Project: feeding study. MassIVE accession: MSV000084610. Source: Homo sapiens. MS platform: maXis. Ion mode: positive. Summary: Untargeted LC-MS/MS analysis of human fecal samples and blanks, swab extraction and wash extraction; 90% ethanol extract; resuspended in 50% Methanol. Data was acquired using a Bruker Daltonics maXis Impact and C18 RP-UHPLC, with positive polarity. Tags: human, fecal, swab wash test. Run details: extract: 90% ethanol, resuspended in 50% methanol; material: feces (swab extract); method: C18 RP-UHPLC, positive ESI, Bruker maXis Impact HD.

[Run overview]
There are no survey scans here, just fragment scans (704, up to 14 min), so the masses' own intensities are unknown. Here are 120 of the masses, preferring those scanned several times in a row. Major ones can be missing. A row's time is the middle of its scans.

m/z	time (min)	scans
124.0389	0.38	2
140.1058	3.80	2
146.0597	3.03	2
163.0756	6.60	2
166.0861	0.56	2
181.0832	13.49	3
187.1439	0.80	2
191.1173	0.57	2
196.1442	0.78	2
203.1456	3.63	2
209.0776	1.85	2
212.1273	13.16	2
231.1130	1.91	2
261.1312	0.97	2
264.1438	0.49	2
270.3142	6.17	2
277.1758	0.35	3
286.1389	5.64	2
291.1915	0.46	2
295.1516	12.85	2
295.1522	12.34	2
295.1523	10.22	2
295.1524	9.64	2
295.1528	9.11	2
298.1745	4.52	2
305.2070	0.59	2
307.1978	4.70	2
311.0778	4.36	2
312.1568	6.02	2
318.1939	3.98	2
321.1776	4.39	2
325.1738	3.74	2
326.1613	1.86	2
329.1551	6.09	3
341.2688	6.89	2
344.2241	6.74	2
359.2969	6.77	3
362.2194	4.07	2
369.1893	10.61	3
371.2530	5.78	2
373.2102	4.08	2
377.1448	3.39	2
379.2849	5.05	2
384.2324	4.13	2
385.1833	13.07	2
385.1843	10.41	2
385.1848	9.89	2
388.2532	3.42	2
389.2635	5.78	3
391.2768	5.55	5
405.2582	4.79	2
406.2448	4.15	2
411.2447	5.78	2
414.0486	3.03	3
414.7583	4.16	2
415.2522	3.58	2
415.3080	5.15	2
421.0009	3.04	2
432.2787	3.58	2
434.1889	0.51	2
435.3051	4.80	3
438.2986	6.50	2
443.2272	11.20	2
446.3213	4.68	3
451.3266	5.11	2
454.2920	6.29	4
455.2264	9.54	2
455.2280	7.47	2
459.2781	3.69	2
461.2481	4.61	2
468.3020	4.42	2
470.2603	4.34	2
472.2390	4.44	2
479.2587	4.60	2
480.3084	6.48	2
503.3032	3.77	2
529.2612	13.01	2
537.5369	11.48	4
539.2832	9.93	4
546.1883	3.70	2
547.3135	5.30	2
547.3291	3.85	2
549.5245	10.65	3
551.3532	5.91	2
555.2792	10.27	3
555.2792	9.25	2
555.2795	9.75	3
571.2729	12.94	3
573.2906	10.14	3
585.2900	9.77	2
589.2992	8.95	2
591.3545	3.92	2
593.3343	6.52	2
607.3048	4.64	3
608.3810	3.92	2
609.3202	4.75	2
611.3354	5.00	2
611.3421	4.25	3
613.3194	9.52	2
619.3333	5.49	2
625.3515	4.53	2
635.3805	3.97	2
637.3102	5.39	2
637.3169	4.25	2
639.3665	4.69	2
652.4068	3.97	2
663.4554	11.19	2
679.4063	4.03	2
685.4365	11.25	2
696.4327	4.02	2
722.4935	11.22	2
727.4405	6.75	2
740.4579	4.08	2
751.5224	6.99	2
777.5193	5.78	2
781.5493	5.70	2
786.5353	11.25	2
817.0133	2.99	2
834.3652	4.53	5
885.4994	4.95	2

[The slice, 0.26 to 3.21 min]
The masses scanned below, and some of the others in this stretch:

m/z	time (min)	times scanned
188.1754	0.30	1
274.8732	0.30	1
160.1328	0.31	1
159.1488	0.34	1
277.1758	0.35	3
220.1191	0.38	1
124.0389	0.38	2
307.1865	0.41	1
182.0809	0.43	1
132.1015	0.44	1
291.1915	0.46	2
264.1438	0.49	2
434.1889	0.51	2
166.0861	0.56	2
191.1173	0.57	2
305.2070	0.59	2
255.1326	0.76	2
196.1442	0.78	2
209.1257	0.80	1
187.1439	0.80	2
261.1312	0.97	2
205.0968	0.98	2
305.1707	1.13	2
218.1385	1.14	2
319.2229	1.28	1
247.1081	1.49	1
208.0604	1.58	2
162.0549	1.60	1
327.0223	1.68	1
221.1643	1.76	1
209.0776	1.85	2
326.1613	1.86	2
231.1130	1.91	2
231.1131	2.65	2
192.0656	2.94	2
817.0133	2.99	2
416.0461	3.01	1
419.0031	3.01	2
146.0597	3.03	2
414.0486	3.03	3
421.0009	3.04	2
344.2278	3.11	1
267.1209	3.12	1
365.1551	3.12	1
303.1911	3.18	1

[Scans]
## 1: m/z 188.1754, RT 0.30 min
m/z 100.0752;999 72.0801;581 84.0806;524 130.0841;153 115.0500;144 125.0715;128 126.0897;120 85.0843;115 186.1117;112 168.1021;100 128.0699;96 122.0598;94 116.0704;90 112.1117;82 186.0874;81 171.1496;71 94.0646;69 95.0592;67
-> Ion C9H22N3O+, likely [M+H]+ of C9H21N3O; structure open. Class: Carboximidic acids and derivatives.
Fragment ions:
  72.0801: C4H10N+ (C5H12N2O lost)
  84.0806: C5H10N+ (C4H12N2O lost)
  94.0646: C6H8N+
  95.0592: C5H7N2+
  100.0752: C5H10NO+ (C4H12N2 lost)
  112.1117: C7H14N+ (C2H8N2O lost)
  171.1496: C9H19N2O+ (NH3 lost)
Structure candidates for C9H21N3O [M+H]+, most likely first:
  21% N1-Acetylspermidine, CC(=O)NCCCNCCCCN
  3% N8-Acetylspermidine, CC(=O)NCCCCNCCCN
  76% none of these

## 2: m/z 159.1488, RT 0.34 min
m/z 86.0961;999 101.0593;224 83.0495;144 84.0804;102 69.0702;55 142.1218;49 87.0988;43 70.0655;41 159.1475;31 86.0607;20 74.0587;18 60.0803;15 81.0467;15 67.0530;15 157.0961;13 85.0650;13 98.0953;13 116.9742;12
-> C8H18N2O, [M+H]+: C3:0 Cadaverine or an isomer (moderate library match). CCC(=O)NCCCCCN.
Fragment ions:
  60.0803: C3H10N+ (C5H9NO lost)
  69.0702: C5H9+ (C3H10N2O lost)
  70.0655: C4H8N+ (C4H11NO lost)
  74.0587: C3H8NO+ (C5H11N lost)
  83.0495: C5H7O+
  84.0804: C5H10N+ (C3H9NO lost)
  86.0607: C4H8NO+ (C4H11N lost)
  86.0961: C5H12N+ (C3H7NO lost)
  142.1218: C8H16NO+ (NH3 lost)
  159.1475: C8H19N2O+ (precursor)

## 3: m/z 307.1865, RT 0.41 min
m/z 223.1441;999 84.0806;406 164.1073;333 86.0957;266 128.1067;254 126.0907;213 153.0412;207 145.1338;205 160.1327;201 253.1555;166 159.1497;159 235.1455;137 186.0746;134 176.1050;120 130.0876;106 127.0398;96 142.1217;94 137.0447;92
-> Ion C13H27N2O6+, likely [M+H]+ of C13H26N2O6; structure open.
Fragment ions:
  84.0806: C5H10N+
  86.0957: C5H12N+
  126.0907: C7H12NO+ (C6H15NO5 lost)
  128.1067: C7H14NO+ (C6H13NO5 lost)
  137.0447: C4H9O5+ (C9H18N2O lost)
  142.1217: C8H16NO+ (C5H11NO5 lost)
  145.1338: C7H17N2O+ (C6H10O5 lost)
  153.0412: C7H7NO3+•
  159.1497: C8H19N2O+ (C5H8O5 lost)
  160.1327: C8H18NO2+ (C5H9NO4 lost)
  164.1073: C10H14NO+
  176.1050: C11H14NO+
  223.1441: C12H19N2O2+
  253.1555: C13H21N2O3+ (3 H2O lost)
Structure candidates for C13H26N2O6 [M+H]+, most likely first:
  17% CC(=O)NCCCCCNCC(=O)C(O)C(O)C(O)CO (in silico)
  6% CC(=O)NCCCCCNC(C=O)C(O)C(O)C(O)CO (in silico)
  77% none of these

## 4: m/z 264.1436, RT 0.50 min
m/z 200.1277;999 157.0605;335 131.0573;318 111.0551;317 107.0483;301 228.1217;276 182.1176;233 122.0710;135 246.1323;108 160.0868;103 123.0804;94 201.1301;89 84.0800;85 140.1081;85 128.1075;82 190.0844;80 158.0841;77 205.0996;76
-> Best ion formula, uncertain: C11H22NO6+.
Fragment ions:
  84.0800: C5H10N+ (C6H12O6 lost)
  107.0483: C7H7O+
  122.0710: C8H10O+•
  128.1075: C7H14NO+ (C4H8O5 lost)
  182.1176: C10H16NO2+
  200.1277: C10H18NO3+ (CH2O2 + H2O lost)
  228.1217: C11H18NO4+ (2 H2O lost)
  246.1323: C11H20NO5+ (H2O lost)

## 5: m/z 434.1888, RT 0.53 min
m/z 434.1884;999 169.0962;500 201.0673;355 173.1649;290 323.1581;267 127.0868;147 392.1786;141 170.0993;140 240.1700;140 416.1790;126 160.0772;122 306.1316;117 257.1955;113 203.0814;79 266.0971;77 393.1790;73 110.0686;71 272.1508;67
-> Ion C17H32N5O4S2+, likely [M+H]+ of C17H31N5O4S2; structure open. A better scan would help confirm this.
Fragment ions:
  127.0868: C6H11N2O+
  169.0962: C8H13N2O2+
  173.1649: C9H21N2O+
  203.0814: C11H11N2O2+
  240.1700: C12H22N3O2+ (C5H10N2O2S2 lost)
  257.1955: C12H25N4O2+ (C5H7NO2S2 lost)
  266.0971: C9H20N3O2S2+ (C8H12N2O2 lost)
  392.1786: C15H30N5O3S2+ (C2H2O lost)
  416.1790: C17H30N5O3S2+ (H2O lost)
  434.1884: C17H32N5O4S2+ (precursor)

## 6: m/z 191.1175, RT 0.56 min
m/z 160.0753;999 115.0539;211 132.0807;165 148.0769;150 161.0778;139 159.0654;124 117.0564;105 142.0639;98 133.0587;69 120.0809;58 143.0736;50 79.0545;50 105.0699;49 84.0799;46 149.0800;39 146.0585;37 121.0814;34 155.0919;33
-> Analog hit: N-Acetylserotonin | CC(=O)NCCc1c[nH]c2ccc(O)cc12 | [M+H]+ | delta -27.9949 | -CO. That gives C11H14N2O ([M+H]+). The formula is firmer than the structure.
Fragment ions:
  79.0545: C6H7+ (C5H8N2O lost)
  105.0699: C8H9+ (C3H6N2O lost)
  115.0539: C9H7+ (C2H8N2O lost)
  117.0564: C8H7N+•
  132.0807: C9H10N+ (C2H5NO lost)
  142.0639: C10H8N+
  146.0585: C9H8NO+ (C2H7N lost)
  160.0753: C10H10NO+ (CH5N lost)

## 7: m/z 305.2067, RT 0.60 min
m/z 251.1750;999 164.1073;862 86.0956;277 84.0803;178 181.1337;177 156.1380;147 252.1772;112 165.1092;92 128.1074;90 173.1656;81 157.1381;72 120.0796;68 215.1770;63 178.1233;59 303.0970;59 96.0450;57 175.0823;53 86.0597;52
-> Precursor loses 3 H2O to 251.1750. Low-mass fragments fit 128.1074 C7H14NO+, 96.0450 C5H6NO+, 86.0956 C5H12N+, 86.0597 C4H8NO+, 84.0803 C5H10N+. Commonly read as 86.0956 (leucine or isoleucine immonium), 84.0803 (lysine or pipecolate immonium), though other structures fit. Ranked ion formulas (unconfirmed): C14H29N2O5+, score 0.24.

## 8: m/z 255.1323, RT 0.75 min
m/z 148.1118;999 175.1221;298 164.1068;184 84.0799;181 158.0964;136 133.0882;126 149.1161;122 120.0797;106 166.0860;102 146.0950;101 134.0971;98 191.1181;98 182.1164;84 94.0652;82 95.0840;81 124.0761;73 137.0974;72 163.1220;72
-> Ion C12H19N2O4+, likely [M+H]+ of C12H18N2O4; structure open.
Fragment ions:
  84.0799: C5H10N+ (C7H9NO4 lost)
  94.0652: C6H8N+ (C6H11NO4 lost)
  95.0840: C7H11+ (C5H8N2O4 lost)
  120.0797: C8H10N+ (C4H9NO4 lost)
  124.0761: C7H10NO+ (C5H9NO3 lost)
  133.0882: C9H11N+•
  134.0971: C9H12N+ (C3H7NO4 lost)
  146.0950: C10H12N+ (C2H7NO4 lost)
  148.1118: C10H14N+ (C2H5NO4 lost)
  158.0964: C11H12N+
  163.1220: C10H15N2+ (C2H4O4 lost)
  164.1068: C10H14NO+ (C2H5NO3 lost)
  166.0860: C9H12NO2+ (C3H7NO2 lost)
  175.1221: C11H15N2+ (CH4O4 lost)
  182.1164: C10H16NO2+ (C2H3NO2 lost)
  191.1181: C11H15N2O+ (CH2O2 + H2O lost)

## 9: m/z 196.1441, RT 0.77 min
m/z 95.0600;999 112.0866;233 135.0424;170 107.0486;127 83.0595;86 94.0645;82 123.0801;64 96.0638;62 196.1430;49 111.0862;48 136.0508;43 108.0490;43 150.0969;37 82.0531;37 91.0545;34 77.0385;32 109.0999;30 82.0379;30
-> Ion C10H18N3O+, likely [M+H]+ of C10H17N3O; structure open.
Fragment ions:
  83.0595: C4H7N2+ (C6H11NO lost)
  94.0645: C6H8N+ (C4H10N2O lost)
  95.0600: C5H7N2+ (C5H11NO lost)
  107.0486: C7H7O+ (C3H11N3 lost)
  112.0866: C5H10N3+ (C5H8O lost)
  196.1430: C10H18N3O+ (precursor)

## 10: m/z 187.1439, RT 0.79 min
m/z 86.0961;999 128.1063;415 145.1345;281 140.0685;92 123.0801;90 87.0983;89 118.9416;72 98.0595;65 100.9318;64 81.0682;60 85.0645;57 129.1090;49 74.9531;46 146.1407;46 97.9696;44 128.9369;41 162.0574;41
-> C9H18N2O2, seen as [M+H]+; assigned to N-(5-acetamidopentyl)acetamide, CC(=O)NCCCCCNC(C)=O. A better scan would help confirm this.
Fragment ions:
  85.0645: C5H9O+ (C4H10N2O lost)
  86.0961: C5H12N+ (C4H7NO2 lost)
  98.0595: C5H8NO+ (C4H11NO lost)
  128.1063: C7H14NO+ (piece *CCCCCNC(C)=O)
Structure candidates for C9H18N2O2 [M+H]+, most likely first:
  93% N-(5-acetamidopentyl)acetamide, CC(=O)NCCCCCNC(C)=O
  7% none of these

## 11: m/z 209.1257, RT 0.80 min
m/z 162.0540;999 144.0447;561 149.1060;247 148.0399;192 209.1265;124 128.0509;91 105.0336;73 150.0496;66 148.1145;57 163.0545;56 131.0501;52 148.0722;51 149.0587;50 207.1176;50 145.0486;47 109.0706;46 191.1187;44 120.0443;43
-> Comes out with scan 10, and together they fit one molecule, C9H18N2O2, as [M+H]+ there and [M+Na]+ here. So this ion is probably C9H18N2NaO2+.

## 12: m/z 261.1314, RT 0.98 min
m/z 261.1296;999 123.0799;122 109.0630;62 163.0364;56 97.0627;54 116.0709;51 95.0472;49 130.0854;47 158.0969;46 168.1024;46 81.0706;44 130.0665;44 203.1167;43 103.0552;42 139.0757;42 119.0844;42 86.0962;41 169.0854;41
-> Low-mass fragments fit 168.1024 C9H14NO2+, 116.0709 C5H10NO2+, 86.0962 C5H12N+, 81.0706 C6H9+. Commonly read as 86.0962 (leucine or isoleucine immonium), though other structures fit.

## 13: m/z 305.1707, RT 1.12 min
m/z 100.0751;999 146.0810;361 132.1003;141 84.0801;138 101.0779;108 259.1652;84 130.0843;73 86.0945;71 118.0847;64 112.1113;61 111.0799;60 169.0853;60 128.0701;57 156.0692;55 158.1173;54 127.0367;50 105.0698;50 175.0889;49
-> Ion C13H25N2O6+, likely [M+H]+ of C13H24N2O6; structure open. Class: Carboxylic acids and derivatives.
Fragment ions:
  84.0801: C5H10N+
  100.0751: C5H10NO+
  105.0698: C8H9+
  111.0799: C7H11O+ (C6H14N2O5 lost)
  112.1113: C7H14N+ (C6H11NO6 lost)
  118.0847: C5H12NO2+ (C8H13NO4 lost)
  128.0701: C6H10NO2+ (C7H15NO4 lost)
  132.1003: C6H14NO2+ (C7H11NO4 lost)
  146.0810: C6H12NO3+ (C7H13NO3 lost)
  158.1173: C8H16NO2+ (C5H9NO4 lost)
  169.0853: C9H13O3+ (C4H12N2O3 lost)
  259.1652: C12H23N2O4+ (CH2O2 lost)
Structure candidates for C13H24N2O6 [M+H]+, most likely first:
  5% CCC(C)C(NC(=O)C(NC(C)C(=O)O)C(C)O)C(=O)O (in silico)
  5% CCC(C)C(NC(=O)C(C)NC(C(=O)O)C(C)O)C(=O)O (in silico)
  90% none of these

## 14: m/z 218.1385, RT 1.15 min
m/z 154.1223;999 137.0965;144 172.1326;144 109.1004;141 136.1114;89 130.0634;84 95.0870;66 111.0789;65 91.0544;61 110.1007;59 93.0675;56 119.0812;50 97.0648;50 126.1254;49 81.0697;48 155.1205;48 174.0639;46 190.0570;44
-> Ion formula C10H20NO4+; adduct and structure open. Class: Carboxylic acids and derivatives.
Fragment ions:
  81.0697: C6H9+ (C4H11NO4 lost)
  91.0544: C7H7+
  97.0648: C6H9O+ (C4H11NO3 lost)
  109.1004: C8H13+ (C2H7NO4 lost)
  111.0789: C7H11O+ (C3H9NO3 lost)
  130.0634: C9H8N+
  136.1114: C9H14N+
  137.0965: C9H13O+
  154.1223: C9H16NO+ (CH2O2 + H2O lost)
  172.1326: C9H18NO2+ (CH2O2 lost)

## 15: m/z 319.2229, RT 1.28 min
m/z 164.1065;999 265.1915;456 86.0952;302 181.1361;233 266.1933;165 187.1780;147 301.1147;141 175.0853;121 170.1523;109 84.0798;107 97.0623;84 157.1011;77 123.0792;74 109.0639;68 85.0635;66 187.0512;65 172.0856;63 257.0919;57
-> Precursor loses 3 H2O to 265.1915. Low-mass fragments fit 86.0952 C5H12N+, 84.0798 C5H10N+. Commonly read as 86.0952 (leucine or isoleucine immonium), though other structures fit. Ranked ion formulas (unconfirmed): C15H31N2O5+, score 0.17.

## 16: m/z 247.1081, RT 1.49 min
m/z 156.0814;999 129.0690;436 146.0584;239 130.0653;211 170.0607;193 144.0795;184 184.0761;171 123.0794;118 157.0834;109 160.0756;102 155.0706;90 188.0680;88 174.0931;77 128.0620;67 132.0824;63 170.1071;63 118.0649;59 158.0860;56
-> Ion C13H15N2O3+, likely [M+H]+ of C13H14N2O3; structure open.
Fragment ions:
  118.0649: C8H8N+ (C5H7NO3 lost)
  129.0690: C10H9+ (C3H6N2O3 lost)
  130.0653: C9H8N+ (C4H7NO3 lost)
  144.0795: C10H10N+ (C3H5NO3 lost)
  146.0584: C9H8NO+ (C4H7NO2 lost)
  155.0706: C8H11O3+ (C5H4N2 lost)
  160.0756: C10H10NO+ (C3H5NO2 lost)
  184.0761: C12H10NO+ (CH5NO2 lost)
Structure candidates for C13H14N2O3 [M+H]+, most likely first:
  38% O=C(O)C1Cc2c([nH]c3ccccc23)C(CO)N1
  4% 3-(2-acetyl-1H-indol-3-yl)-2-aminopropanoic acid, CC(=O)c1[nH]c2ccccc2c1CC(N)C(=O)O
  3% 3-(3-acetylindol-3-yl)-2-aminopropanoic acid, CC(=O)C1(CC(N)C(=O)O)C=Nc2ccccc21
  55% none of these

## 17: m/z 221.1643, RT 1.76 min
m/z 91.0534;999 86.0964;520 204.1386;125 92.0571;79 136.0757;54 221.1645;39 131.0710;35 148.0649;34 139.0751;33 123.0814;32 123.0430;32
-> Ion C13H21N2O+, likely [M+H]+ of C13H20N2O; structure open.
Fragment ions:
  86.0964: C5H12N+ (C8H9NO lost)
  91.0534: C7H7+ (C6H14N2O lost)
  136.0757: C8H10NO+ (C5H11N lost)
  204.1386: C13H18NO+ (NH3 lost)
  221.1645: C13H21N2O+ (precursor)
Structure candidates for C13H20N2O [M+H]+, most likely first:
  22% N-(5-aminopentyl)-2-phenylacetamide, NCCCCCNC(=O)Cc1ccccc1 (in silico)
  78% none of these

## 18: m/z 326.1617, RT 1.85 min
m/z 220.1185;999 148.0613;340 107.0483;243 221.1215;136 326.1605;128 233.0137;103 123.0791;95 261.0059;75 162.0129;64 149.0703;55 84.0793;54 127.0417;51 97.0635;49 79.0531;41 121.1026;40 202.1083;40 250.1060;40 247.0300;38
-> Best ion formula, uncertain: C16H24NO6+. This spectrum alone may not be enough to confirm it.
Fragment ions:
  79.0531: C6H7+
  84.0793: C5H10N+
  97.0635: C6H9O+
  107.0483: C7H7O+
  220.1185: C9H18NO5+ (C7H6O lost)
  326.1605: C16H24NO6+ (precursor)

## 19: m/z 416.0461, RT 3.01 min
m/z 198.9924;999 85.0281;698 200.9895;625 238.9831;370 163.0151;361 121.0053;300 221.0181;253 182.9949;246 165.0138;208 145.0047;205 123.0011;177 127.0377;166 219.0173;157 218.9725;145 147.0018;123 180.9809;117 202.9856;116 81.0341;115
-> Low-mass fragments fit 85.0281 C4H5O2+, 81.0341 C5H5O+.

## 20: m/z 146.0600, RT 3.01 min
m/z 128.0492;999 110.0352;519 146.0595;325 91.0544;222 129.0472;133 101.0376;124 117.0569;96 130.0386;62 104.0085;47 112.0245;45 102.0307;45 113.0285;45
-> Best ion formula, uncertain: C9H8NO+. May be an in-source fragment.
Fragment ions:
  91.0544: C7H7+ (C2HNO lost)
  101.0376: C8H5+ (CH3NO lost)
  128.0492: C9H6N+ (H2O lost)
  146.0595: C9H8NO+ (precursor)

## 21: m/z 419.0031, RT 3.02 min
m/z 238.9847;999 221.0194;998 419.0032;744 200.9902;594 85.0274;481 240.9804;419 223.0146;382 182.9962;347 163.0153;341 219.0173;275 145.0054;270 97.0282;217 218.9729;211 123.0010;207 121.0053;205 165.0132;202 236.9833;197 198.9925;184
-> [M+Na]+ of C12H19Cl3O8; probably Sucralose, OCC1OC(OC2(CCl)OC(CCl)C(O)C2O)C(O)C(O)C1Cl or a near isomer.
Fragment ions:
  85.0274: C4H5O2+
  97.0282: C5H5O2+
  200.9902: C6H7ClNaO4+
  223.0146: C11H8ClO3+
  240.9804: C11H7Cl2O2+
  419.0032: C12H19Cl3NaO8+ (precursor)
Structure candidates for C12H19Cl3O8 [M+Na]+, most likely first:
  27% Sucralose, OCC1OC(OC2(CCl)OC(CCl)C(O)C2O)C(O)C(O)C1Cl
  18% OCC1OC(CCl)(OC2OC(CCl)C(Cl)C(O)C2O)C(O)C1O
  17% OC1C(CCl)OC(OC2(CCl)OC(CCl)C(O)C2O)C(O)C1O
  15% OCC1(OC2OC(CCl)C(Cl)C(O)C2O)OC(CCl)C(O)C1O
  8% CC1(OC2OC(CO)C(Cl)C(O)C2O)OC(C(Cl)Cl)C(O)C1O
  15% none of these

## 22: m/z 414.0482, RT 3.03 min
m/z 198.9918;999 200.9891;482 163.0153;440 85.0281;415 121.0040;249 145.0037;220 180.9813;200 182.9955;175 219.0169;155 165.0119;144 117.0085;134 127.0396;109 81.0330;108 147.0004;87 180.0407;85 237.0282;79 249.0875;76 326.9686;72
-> Elutes with scan 21, and together they fit one molecule, C12H19Cl3O8, as [M+Na]+ there and [M+NH4]+ here. [M+NH4]+ of C12H19Cl3O8; probably Sucralose, OCC1OC(OC2(CCl)OC(CCl)C(O)C2O)C(O)C(O)C1Cl or a near isomer.
Fragment ions:
  81.0330: C5H5O+
  85.0281: C4H5O2+
  117.0085: C5H6ClO+
  121.0040: C4H6ClO2+
  127.0396: C6H7O3+
  145.0037: C6H6ClO2+
  163.0153: C6H8ClO3+
  180.0407: C6H11ClNO3+
  180.9813: C6H7Cl2O2+
  182.9955: C6H9Cl2O2+
  198.9918: C6H9Cl2O3+
  219.0169: C6H13Cl2O4+ (C6H10ClNO4 lost)
  249.0875: C11H18ClO4+
Structure candidates for C12H19Cl3O8 [M+NH4]+, most likely first:
  19% Sucralose, OCC1OC(OC2(CCl)OC(CCl)C(O)C2O)C(O)C(O)C1Cl
  15% OCC1OC(CCl)(OC2OC(CCl)C(Cl)C(O)C2O)C(O)C1O
  15% OCC1(OC2OC(CCl)C(Cl)C(O)C2O)OC(CCl)C(O)C1O
  10% OC1C(CCl)OC(OC2(CCl)OC(CCl)C(O)C2O)C(O)C1O
  8% CC1(OC2OC(CO)C(Cl)C(O)C2O)OC(C(Cl)Cl)C(O)C1O
  33% none of these

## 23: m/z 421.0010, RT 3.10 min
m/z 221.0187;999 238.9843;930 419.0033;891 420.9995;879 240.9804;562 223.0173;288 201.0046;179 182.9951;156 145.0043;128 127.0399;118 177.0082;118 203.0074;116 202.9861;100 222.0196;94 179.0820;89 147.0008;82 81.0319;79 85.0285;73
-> Low-mass fragments fit 85.0285 C4H5O2+.

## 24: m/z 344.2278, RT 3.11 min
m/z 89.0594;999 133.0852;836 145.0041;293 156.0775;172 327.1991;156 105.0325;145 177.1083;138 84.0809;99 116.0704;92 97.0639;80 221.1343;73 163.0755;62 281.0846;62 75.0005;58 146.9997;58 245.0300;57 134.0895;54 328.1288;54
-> Likely heptaethylene glycol, OCCOCCOCCOCCOCCOCCOCCO (C14H30O8, [M+NH4]+). Class: Organooxygen compounds.
Fragment ions:
  89.0594: C4H9O2+ (piece *CCOCCO)
  97.0639: C6H9O+
  105.0325: C7H5O+
  133.0852: C6H13O3+ (piece *CCOCCOCCO)
  163.0755: C10H11O2+
  327.1991: C14H31O8+ (NH3 lost)
Structure candidates for C14H30O8 [M+NH4]+, most likely first:
  89% heptaethylene glycol, OCCOCCOCCOCCOCCOCCOCCO
  11% none of these

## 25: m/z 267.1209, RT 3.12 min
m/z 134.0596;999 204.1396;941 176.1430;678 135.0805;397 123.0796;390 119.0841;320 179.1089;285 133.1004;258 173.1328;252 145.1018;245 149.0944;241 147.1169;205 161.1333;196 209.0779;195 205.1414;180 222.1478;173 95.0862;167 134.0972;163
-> Best ion formula, uncertain: C14H19O5+. This spectrum alone may not be enough to confirm it.

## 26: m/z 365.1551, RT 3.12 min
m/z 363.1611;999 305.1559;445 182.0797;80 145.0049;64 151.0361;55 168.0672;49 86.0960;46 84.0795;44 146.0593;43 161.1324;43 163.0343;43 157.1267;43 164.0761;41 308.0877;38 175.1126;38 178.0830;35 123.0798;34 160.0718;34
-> Comes out with scan 24, and together they fit one molecule, C14H30O8, as [M+NH4]+ there and [M+K]+ here. The ion is then C14H30KO8+.

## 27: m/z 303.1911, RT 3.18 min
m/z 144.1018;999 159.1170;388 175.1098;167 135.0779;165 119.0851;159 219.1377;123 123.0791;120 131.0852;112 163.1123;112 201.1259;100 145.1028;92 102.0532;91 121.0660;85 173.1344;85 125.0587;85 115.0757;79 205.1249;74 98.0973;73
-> Best ion formula, uncertain: C14H27N2O5+. A better scan would help confirm this.
Fragment ions:
  115.0757: C6H11O2+ (C8H16N2O3 lost)
  119.0851: C9H11+
  125.0587: C7H9O2+ (C7H18N2O3 lost)
  131.0852: C10H11+
  144.1018: C7H14NO2+ (C7H13NO3 lost)
  159.1170: C12H15+
  163.1123: C11H15O+
  175.1098: C12H15O+

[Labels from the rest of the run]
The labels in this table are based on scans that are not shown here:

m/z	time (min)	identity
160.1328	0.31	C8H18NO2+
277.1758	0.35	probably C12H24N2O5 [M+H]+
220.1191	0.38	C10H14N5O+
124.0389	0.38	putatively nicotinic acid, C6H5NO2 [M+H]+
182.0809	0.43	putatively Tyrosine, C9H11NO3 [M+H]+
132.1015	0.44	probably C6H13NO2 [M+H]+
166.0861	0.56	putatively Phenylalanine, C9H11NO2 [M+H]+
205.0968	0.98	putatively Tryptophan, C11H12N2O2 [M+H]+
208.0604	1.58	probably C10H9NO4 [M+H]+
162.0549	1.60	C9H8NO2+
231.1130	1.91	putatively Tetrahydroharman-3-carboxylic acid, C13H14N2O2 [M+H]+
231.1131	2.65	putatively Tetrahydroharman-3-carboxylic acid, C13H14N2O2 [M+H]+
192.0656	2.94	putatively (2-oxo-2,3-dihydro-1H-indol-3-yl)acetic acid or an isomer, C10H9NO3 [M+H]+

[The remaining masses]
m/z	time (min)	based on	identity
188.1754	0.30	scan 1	probably C9H21N3O [M+H]+
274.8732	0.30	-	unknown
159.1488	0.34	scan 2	tentatively C3:0 Cadaverine or an isomer, C8H18N2O [M+H]+
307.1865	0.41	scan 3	probably C13H26N2O6 [M+H]+
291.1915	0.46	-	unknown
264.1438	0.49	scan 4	tentatively C11H22NO6+
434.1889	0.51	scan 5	probably C17H31N5O4S2 [M+H]+
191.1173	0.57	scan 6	probably C11H14N2O [M+H]+
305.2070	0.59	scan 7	unknown
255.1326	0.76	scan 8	probably C12H18N2O4 [M+H]+
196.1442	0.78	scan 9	probably C10H17N3O [M+H]+
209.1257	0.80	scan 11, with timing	probably [M+Na]+ of the molecule that gives 187.1439 (likely N-(5-acetamidopentyl)acetamide)
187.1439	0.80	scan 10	likely N-(5-acetamidopentyl)acetamide, C9H18N2O2 [M+H]+
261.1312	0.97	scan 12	unknown
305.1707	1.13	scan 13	probably C13H24N2O6 [M+H]+
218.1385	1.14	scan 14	C10H20NO4+
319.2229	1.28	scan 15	unknown
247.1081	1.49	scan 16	probably C13H14N2O3 [M+H]+
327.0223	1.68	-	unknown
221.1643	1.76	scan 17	probably C13H20N2O [M+H]+
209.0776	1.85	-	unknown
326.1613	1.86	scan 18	tentatively C16H24NO6+
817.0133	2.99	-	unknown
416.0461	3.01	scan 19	unknown
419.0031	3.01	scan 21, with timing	probably [M+Na]+ of the molecule that gives 414.0486 (likely Sucralose or an isomer)
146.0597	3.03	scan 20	tentatively C9H8NO+
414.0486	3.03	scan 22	likely Sucralose or an isomer, C12H19Cl3O8 [M+NH4]+
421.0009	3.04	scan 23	unknown
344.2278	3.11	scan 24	likely heptaethylene glycol, C14H30O8 [M+NH4]+, usually a lab contaminant
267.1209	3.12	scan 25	tentatively C14H19O5+
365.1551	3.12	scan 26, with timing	probably [M+K]+ of the molecule that gives 344.2278 (likely heptaethylene glycol), usually a lab contaminant
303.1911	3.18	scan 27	tentatively C14H27N2O5+

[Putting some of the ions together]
- At 0.80 min, 2 masses probably come from one molecule, likely N-(5-acetamidopentyl)acetamide (C9H18N2O2): 187.1439 [M+H]+ and 209.1257 [M+Na]+.
- At 3.03 min, 2 masses probably come from one molecule, likely Sucralose or an isomer (C12H19Cl3O8): 414.0486 [M+NH4]+ and 419.0031 [M+Na]+.
- At 3.11 min, 2 masses probably come from one molecule, likely heptaethylene glycol (C14H30O8), usually a lab contaminant: 344.2278 [M+NH4]+ and 365.1551 [M+K]+.